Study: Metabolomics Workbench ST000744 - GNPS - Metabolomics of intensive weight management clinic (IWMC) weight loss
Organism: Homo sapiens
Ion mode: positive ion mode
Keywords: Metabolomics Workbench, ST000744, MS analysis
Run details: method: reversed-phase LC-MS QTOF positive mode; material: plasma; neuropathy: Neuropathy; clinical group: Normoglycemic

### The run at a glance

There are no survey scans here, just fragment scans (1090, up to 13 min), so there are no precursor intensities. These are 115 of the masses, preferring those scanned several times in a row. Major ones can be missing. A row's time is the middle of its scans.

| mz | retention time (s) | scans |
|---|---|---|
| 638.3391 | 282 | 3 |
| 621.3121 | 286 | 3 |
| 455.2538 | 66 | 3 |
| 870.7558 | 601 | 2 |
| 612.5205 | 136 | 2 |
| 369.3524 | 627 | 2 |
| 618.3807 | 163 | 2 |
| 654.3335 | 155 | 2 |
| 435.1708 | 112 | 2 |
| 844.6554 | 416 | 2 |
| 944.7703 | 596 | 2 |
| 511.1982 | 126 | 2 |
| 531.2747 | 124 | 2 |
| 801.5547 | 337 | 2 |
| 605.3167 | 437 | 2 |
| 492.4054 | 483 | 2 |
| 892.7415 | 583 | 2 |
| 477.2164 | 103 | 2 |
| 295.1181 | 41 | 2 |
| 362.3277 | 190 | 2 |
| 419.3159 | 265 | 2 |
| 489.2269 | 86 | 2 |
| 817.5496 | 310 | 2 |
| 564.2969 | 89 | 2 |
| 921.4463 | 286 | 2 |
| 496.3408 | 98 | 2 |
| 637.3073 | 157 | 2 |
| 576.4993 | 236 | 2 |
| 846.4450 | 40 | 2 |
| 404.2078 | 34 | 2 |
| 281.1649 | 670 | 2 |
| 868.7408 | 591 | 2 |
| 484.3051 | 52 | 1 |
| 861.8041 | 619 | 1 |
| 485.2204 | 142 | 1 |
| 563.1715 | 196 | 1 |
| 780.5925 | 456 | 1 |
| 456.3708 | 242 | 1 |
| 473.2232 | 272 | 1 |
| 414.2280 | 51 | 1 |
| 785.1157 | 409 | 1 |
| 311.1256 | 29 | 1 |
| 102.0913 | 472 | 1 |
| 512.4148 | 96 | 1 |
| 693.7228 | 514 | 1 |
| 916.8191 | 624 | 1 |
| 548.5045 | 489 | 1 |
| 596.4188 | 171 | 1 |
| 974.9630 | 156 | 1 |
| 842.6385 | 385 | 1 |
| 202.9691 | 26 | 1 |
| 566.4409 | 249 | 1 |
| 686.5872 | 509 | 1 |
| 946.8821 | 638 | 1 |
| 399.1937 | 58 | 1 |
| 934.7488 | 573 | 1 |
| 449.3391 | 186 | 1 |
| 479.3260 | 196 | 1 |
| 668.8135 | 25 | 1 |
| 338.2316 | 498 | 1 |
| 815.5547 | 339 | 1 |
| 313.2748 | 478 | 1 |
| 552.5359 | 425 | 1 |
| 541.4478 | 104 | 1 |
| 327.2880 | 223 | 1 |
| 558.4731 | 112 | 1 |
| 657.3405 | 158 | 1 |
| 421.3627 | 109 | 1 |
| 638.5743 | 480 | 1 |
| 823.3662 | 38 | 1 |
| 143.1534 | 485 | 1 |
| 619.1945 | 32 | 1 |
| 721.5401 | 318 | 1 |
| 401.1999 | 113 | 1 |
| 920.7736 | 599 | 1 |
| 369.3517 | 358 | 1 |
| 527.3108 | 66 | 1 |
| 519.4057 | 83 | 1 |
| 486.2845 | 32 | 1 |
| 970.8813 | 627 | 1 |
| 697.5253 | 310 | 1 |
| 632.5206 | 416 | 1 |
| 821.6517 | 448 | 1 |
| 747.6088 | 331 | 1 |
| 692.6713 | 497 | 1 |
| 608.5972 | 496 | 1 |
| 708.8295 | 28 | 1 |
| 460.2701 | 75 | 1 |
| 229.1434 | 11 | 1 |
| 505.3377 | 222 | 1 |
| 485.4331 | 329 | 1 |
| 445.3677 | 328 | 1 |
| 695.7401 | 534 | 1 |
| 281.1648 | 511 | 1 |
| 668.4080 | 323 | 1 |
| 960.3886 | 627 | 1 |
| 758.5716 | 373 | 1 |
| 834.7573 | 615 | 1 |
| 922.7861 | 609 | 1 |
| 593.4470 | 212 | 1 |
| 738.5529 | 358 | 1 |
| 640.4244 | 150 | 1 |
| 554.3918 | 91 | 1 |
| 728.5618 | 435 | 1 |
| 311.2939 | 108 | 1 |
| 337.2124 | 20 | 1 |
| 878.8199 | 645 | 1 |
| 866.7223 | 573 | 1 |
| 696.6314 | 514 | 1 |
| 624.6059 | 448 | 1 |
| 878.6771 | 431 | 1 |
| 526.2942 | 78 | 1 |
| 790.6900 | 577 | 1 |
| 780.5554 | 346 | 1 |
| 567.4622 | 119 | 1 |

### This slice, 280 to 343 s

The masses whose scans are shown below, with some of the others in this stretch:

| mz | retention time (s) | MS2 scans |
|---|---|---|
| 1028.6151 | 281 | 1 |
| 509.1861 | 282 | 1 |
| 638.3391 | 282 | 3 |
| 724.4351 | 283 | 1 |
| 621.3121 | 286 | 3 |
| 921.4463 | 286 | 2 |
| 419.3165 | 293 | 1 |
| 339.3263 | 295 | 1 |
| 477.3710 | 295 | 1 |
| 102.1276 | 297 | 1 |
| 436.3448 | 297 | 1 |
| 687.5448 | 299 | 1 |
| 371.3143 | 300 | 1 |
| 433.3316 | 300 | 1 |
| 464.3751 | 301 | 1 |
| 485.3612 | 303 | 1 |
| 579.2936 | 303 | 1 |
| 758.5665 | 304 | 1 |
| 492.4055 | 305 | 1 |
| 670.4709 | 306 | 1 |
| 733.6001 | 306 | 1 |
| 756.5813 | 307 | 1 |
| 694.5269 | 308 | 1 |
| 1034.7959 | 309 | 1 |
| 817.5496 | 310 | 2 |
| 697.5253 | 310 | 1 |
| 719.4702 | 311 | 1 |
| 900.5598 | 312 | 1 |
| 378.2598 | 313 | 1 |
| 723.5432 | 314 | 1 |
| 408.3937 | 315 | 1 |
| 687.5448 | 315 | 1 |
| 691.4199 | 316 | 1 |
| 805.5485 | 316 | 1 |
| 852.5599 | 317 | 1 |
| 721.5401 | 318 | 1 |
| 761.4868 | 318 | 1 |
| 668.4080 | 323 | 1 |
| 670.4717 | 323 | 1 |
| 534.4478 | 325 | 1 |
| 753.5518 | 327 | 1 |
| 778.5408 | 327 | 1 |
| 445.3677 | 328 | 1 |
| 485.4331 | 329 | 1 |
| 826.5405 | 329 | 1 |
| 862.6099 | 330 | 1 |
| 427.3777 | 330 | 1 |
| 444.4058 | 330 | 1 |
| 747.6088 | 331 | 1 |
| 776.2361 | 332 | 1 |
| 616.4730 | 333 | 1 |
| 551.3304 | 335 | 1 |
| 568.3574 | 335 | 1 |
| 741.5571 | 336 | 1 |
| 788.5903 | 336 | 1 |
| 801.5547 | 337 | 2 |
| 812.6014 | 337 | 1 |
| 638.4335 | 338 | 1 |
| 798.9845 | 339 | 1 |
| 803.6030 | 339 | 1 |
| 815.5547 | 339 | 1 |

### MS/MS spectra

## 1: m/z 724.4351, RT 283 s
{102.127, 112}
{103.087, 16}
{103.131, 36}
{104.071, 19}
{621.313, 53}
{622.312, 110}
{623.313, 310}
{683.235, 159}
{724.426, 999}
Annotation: Low-mass fragments fit 104.071 C4H10NO2+, 103.087 C4H11N2O+, 102.127 C6H16N+.

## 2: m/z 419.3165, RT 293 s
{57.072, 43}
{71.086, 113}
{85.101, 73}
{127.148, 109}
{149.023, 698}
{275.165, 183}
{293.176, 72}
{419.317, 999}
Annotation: [M+H]+ of C26H42O4; probably Diisononyl phthalate, CC(C)CCCCCCOC(=O)c1ccccc1C(=O)OCCCCCCC(C)C or a near isomer. Class: Benzene and substituted derivatives.
Peak formulas, by exact mass: 71.086 C5H11+; 85.101 C6H13+; 127.148 C9H19+; 149.023 C8H5O3+; 275.165 C17H23O3+; 293.176 C17H25O4+; 419.317 precursor

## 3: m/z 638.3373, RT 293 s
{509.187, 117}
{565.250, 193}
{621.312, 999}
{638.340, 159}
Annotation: Tentative composition C33H54NO7P2+.
Peak formulas, by exact mass: 509.187 C25H35O7P2+; 565.250 C29H43O7P2+; 621.312 C33H51O7P2+; 638.340 precursor
Possible structures for C33H50O7P2 [M+NH4]+ (probability): CC(C)(C)c1ccc(OP2OCC3(CO2)COP(=O)(Oc2ccc(C(C)(C)C)cc2C(C)(C)C)OC3)c(C(C)(C)C)c1 0.39; not listed 0.61

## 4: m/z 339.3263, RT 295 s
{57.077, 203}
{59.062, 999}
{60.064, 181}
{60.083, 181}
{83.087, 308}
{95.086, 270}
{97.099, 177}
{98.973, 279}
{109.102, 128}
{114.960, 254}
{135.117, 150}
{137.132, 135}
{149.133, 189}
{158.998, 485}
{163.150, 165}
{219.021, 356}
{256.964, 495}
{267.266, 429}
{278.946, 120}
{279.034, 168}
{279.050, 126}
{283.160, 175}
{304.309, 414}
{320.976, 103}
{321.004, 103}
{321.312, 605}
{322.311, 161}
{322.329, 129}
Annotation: Tentative composition C22H43O2+. Another ion of the same compound would help confirm this.

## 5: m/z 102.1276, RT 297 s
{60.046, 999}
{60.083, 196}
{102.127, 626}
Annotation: Tentative composition C6H16N+.

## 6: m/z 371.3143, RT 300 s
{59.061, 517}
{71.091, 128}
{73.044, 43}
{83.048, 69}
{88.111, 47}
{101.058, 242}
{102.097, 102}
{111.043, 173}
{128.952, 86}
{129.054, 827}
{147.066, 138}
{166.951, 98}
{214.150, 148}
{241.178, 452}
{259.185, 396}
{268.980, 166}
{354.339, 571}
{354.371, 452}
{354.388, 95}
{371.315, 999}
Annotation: Ion C22H43O4+, likely [M+H]+ of C22H42O4; structure open.

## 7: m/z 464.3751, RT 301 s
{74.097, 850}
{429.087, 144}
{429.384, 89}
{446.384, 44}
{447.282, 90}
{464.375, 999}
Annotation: Low-mass fragments fit 74.097 C4H12N+. Formula candidates: C28H50NO4+ 0.55. The first would be C28H49NO4 as [M+H]+.

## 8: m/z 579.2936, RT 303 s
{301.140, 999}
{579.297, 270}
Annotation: Formula candidates: C32H44NaO8+ 0.14.

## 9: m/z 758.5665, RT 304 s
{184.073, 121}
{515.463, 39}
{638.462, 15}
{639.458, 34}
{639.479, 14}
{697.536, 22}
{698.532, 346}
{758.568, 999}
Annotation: Composition C42H81NO8P+; not identified further.

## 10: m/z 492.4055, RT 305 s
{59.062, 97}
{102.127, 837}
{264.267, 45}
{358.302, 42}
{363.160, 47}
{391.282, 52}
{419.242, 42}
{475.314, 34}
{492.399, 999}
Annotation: Formula candidates: C30H54NO4+ 0.58. The first would be C30H53NO4 as [M+H]+. Assuming C30H54NO4+: assigned ions: 391.282 C24H39O4+, 264.267 C18H34N+, 102.127 C6H16N+.

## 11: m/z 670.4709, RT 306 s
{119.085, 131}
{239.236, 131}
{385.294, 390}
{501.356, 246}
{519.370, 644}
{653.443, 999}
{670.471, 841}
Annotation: Tentative composition C40H64NO7+.
Peak formulas, by exact mass: 119.085 C9H11+; 239.236 C16H31O+; 385.294 C22H41O5+; 501.356 C31H49O5+; 653.443 C40H61O7+; 670.471 precursor

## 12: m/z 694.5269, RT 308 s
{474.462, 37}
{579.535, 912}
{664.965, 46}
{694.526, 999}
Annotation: Reads as inorganic or metal-containing ion.

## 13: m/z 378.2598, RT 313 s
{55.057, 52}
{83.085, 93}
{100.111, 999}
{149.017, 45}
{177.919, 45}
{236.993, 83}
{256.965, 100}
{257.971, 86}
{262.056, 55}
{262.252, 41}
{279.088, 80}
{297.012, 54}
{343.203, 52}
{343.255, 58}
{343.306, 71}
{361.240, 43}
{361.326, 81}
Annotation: Low-mass fragments fit 100.111 C6H14N+, 83.085 C6H11+.

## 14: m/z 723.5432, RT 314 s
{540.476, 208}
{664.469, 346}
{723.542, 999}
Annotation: Tentatively the lipid SM 34:2;O2 (C39H77N2O6P, [M+Na]+).
Peak formulas, by exact mass: 664.469 C36H68NNaO6P+; 723.542 precursor

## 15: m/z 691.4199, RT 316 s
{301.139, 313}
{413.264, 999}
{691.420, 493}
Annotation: Ion C40H60NaO8+, likely [M+Na]+ of C40H60O8; structure open.
Peak formulas, by exact mass: 301.139 C16H22NaO4+; 413.264 C24H38NaO4+; 691.420 precursor

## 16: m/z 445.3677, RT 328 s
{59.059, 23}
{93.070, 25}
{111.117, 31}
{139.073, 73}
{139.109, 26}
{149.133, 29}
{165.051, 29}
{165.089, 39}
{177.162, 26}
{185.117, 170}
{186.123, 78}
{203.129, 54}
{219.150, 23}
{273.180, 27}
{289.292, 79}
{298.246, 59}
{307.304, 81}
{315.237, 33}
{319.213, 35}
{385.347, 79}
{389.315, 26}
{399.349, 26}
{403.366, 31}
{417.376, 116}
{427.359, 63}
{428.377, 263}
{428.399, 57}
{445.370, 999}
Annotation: Tentative composition C29H49O3+. A better scan would help confirm this.

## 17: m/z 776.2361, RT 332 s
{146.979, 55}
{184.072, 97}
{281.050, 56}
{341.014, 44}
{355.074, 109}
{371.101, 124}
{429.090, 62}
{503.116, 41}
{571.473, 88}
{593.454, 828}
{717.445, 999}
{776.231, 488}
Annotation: Reads as siloxane background ion. A better scan would help confirm this.

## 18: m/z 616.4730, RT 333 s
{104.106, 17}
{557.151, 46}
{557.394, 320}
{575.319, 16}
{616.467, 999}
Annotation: Losses from the precursor: C3H9N to 557.394. Low-mass fragments fit 104.106 C5H14NO+. Formula candidates: C41H62NO3+ 0.20.

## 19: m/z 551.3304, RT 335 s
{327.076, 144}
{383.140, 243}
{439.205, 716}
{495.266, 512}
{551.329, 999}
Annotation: [M+H]+ of C34H47O4P; best candidate, uncertain: bis(2,4-ditert-butylphenyl) phenyl phosphate, CC(C)(C)c1ccc(OP(=O)(Oc2ccccc2)Oc2ccc(C(C)(C)C)cc2C(C)(C)C)c(C(C)(C)C)c1. Class: Organic phosphoric acids and derivatives.
Peak formulas, by exact mass: 327.076 C18H16O4P+; 383.140 C22H24O4P+; 439.205 C26H32O4P+; 495.266 C30H40O4P+; 551.329 precursor
Possible structures for C34H47O4P [M+H]+ (probability): bis(2,4-ditert-butylphenyl) phenyl phosphate, CC(C)(C)c1ccc(OP(=O)(Oc2ccccc2)Oc2ccc(C(C)(C)C)cc2C(C)(C)C)c(C(C)(C)C)c1 0.55; not listed 0.45

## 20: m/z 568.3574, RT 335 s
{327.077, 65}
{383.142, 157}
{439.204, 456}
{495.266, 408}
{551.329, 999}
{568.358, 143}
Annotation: Appears at about the same time as scan 19, and together they fit one molecule, C34H47O4P, as [M+H]+ there and [M+NH4]+ here. So this ion is probably C34H51NO4P+.
Peak formulas, by exact mass: 327.077 C18H16O4P+; 383.142 C22H24O4P+; 439.204 C26H32O4P+; 495.266 C30H40O4P+; 551.329 C34H48O4P+; 568.358 precursor
Possible structures for C34H47O4P [M+NH4]+ (probability): bis(2,4-ditert-butylphenyl) phenyl phosphate, CC(C)(C)c1ccc(OP(=O)(Oc2ccccc2)Oc2ccc(C(C)(C)C)cc2C(C)(C)C)c(C(C)(C)C)c1 0.22; CC(C)(C)c1ccc(OP(=O)(Oc2ccc(C(C)(C)C)cc2)Oc2ccc(C(C)(C)C)cc2C(C)(C)C)cc1 (in silico) 0.12; not listed 0.66

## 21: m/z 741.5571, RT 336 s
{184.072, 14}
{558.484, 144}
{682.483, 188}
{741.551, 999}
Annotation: Composition C39H79N2NaO7P+; not identified further.

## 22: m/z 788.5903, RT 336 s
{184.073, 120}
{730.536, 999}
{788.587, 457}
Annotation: Tentative composition C42H83N3O8P+.
Peak formulas, by exact mass: 184.073 C5H15NO4P+; 730.536 C40H77NO8P+; 788.587 precursor
Possible structures for C42H82N3O8P [M+H]+ (probability): CCCCCCCCCCCCCCCC(=O)OCC(COP(=O)([O-])OCC[N+](C)(C)C)OC(=O)CCCCCCCCCCCCC1(CCCC)N=N1 0.14; CCCCCCCCCCCCCCCCCC(=O)OCC(COP(=O)([O-])OCC[N+](C)(C)C)OC(=O)CCCCCCCCCCC1(CCCC)N=N1 0.05; CCCCCCCCCCCCCCCCCC(=O)OCC(COP(=O)([O-])OCC[N+](C)(C)C)OC(=O)CCCCC1(CCCCCCCCCC)N=N1 0.03; not listed 0.78

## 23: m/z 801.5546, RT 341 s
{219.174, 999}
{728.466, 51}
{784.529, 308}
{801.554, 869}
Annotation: [M+NH4]+ of C48H69N3O6; best candidate, uncertain: Irganox 3114, CC(C)(C)c1cc(Cn2c(=O)n(Cc3cc(C(C)(C)C)c(O)c(C(C)(C)C)c3)c(=O)n(Cc3cc(C(C)(C)C)c(O)c(C(C)(C)C)c3)c2=O)cc(C(C)(C)C)c1O. Class: Benzene and substituted derivatives.
Peak formulas, by exact mass: 219.174 C15H23O+; 728.466 C44H62N3O6+; 784.529 C48H70N3O6+; 801.554 precursor
Possible structures for C48H69N3O6 [M+NH4]+ (probability): Irganox 3114, CC(C)(C)c1cc(Cn2c(=O)n(Cc3cc(C(C)(C)C)c(O)c(C(C)(C)C)c3)c(=O)n(Cc3cc(C(C)(C)C)c(O)c(C(C)(C)C)c3)c2=O)cc(C(C)(C)C)c1O 0.66; not listed 0.34

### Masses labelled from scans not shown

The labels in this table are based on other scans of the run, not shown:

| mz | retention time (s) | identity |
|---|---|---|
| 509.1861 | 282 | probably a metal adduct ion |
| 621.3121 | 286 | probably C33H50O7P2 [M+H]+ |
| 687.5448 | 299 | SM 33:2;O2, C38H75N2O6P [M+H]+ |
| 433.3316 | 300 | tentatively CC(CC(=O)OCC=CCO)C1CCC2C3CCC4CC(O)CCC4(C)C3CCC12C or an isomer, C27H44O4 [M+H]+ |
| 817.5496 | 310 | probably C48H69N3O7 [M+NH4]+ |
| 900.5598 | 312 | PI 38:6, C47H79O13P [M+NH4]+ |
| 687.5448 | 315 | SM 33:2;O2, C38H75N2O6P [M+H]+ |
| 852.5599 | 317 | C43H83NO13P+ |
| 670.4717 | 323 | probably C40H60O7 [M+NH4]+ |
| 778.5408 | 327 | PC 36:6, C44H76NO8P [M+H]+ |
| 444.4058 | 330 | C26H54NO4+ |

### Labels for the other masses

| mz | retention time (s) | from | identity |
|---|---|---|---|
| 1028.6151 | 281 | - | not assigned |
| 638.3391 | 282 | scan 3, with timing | probably [M+NH4]+ of the molecule that gives 621.3121 (C33H50O7P2) |
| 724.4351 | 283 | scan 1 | not assigned |
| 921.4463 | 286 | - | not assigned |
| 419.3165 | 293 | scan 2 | likely Diisononyl phthalate or an isomer, C26H42O4 [M+H]+, usually a lab contaminant |
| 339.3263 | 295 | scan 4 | tentatively C22H43O2+ |
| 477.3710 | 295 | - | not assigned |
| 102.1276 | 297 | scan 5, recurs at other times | tentatively C6H16N+ (perhaps background, or a peak's tail) |
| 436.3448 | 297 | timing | probably [M+NH4]+ of the molecule that gives 419.3165 (likely Diisononyl phthalate or an isomer), usually a lab contaminant |
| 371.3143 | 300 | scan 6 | probably C22H42O4 [M+H]+ |
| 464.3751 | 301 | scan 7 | not assigned |
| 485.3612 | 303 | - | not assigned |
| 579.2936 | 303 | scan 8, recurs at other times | not assigned (perhaps background, or a peak's tail) |
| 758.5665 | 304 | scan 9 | probably C42H81NO8P+ |
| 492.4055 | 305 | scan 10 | not assigned |
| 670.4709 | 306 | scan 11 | tentatively C40H64NO7+ |
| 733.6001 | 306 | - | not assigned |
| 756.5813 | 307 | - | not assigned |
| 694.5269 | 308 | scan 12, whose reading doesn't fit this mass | not assigned |
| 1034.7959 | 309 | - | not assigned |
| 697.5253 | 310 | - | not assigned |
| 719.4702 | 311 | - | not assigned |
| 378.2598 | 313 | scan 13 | not assigned |
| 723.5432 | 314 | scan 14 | tentatively SM 34:2;O2, C39H77N2O6P [M+Na]+ |
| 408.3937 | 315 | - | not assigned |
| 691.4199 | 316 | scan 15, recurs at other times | probably C40H60O8 [M+Na]+ (perhaps background, or a peak's tail) |
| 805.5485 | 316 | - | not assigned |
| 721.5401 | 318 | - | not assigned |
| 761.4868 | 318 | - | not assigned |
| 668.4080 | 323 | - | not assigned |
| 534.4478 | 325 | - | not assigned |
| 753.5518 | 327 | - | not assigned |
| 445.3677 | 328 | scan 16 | tentatively C29H49O3+ |
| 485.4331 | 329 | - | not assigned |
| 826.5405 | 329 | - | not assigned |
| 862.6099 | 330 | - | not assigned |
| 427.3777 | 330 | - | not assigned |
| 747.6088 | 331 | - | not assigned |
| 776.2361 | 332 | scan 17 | probably a siloxane background ion |
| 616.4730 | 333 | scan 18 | not assigned |
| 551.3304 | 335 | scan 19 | tentatively bis(2,4-ditert-butylphenyl) phenyl phosphate, C34H47O4P [M+H]+, usually a lab contaminant |
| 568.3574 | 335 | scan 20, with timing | probably [M+NH4]+ of the molecule that gives 551.3304 (tentatively bis(2,4-ditert-butylphenyl) phenyl phosphate), usually a lab contaminant |
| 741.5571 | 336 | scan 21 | probably C39H79N2NaO7P+ |
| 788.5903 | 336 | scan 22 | tentatively C42H83N3O8P+ |
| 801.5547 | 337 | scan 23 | tentatively Irganox 3114, C48H69N3O6 [M+NH4]+, usually a lab contaminant |
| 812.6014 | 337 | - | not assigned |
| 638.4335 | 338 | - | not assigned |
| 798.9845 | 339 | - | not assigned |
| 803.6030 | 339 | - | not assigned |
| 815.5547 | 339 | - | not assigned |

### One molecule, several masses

- At 286 s, 2 masses probably come from one molecule, C33H50O7P2: 621.3121 [M+H]+ and 638.3391 [M+NH4]+.
- At 293 s, 2 masses probably come from one molecule, likely Diisononyl phthalate or an isomer (C26H42O4), usually a lab contaminant: 419.3165 [M+H]+ and 436.3448 [M+NH4]+.
- At 335 s, 2 masses probably come from one molecule, tentatively bis(2,4-ditert-butylphenyl) phenyl phosphate (C34H47O4P), usually a lab contaminant: 551.3304 [M+H]+ and 568.3574 [M+NH4]+.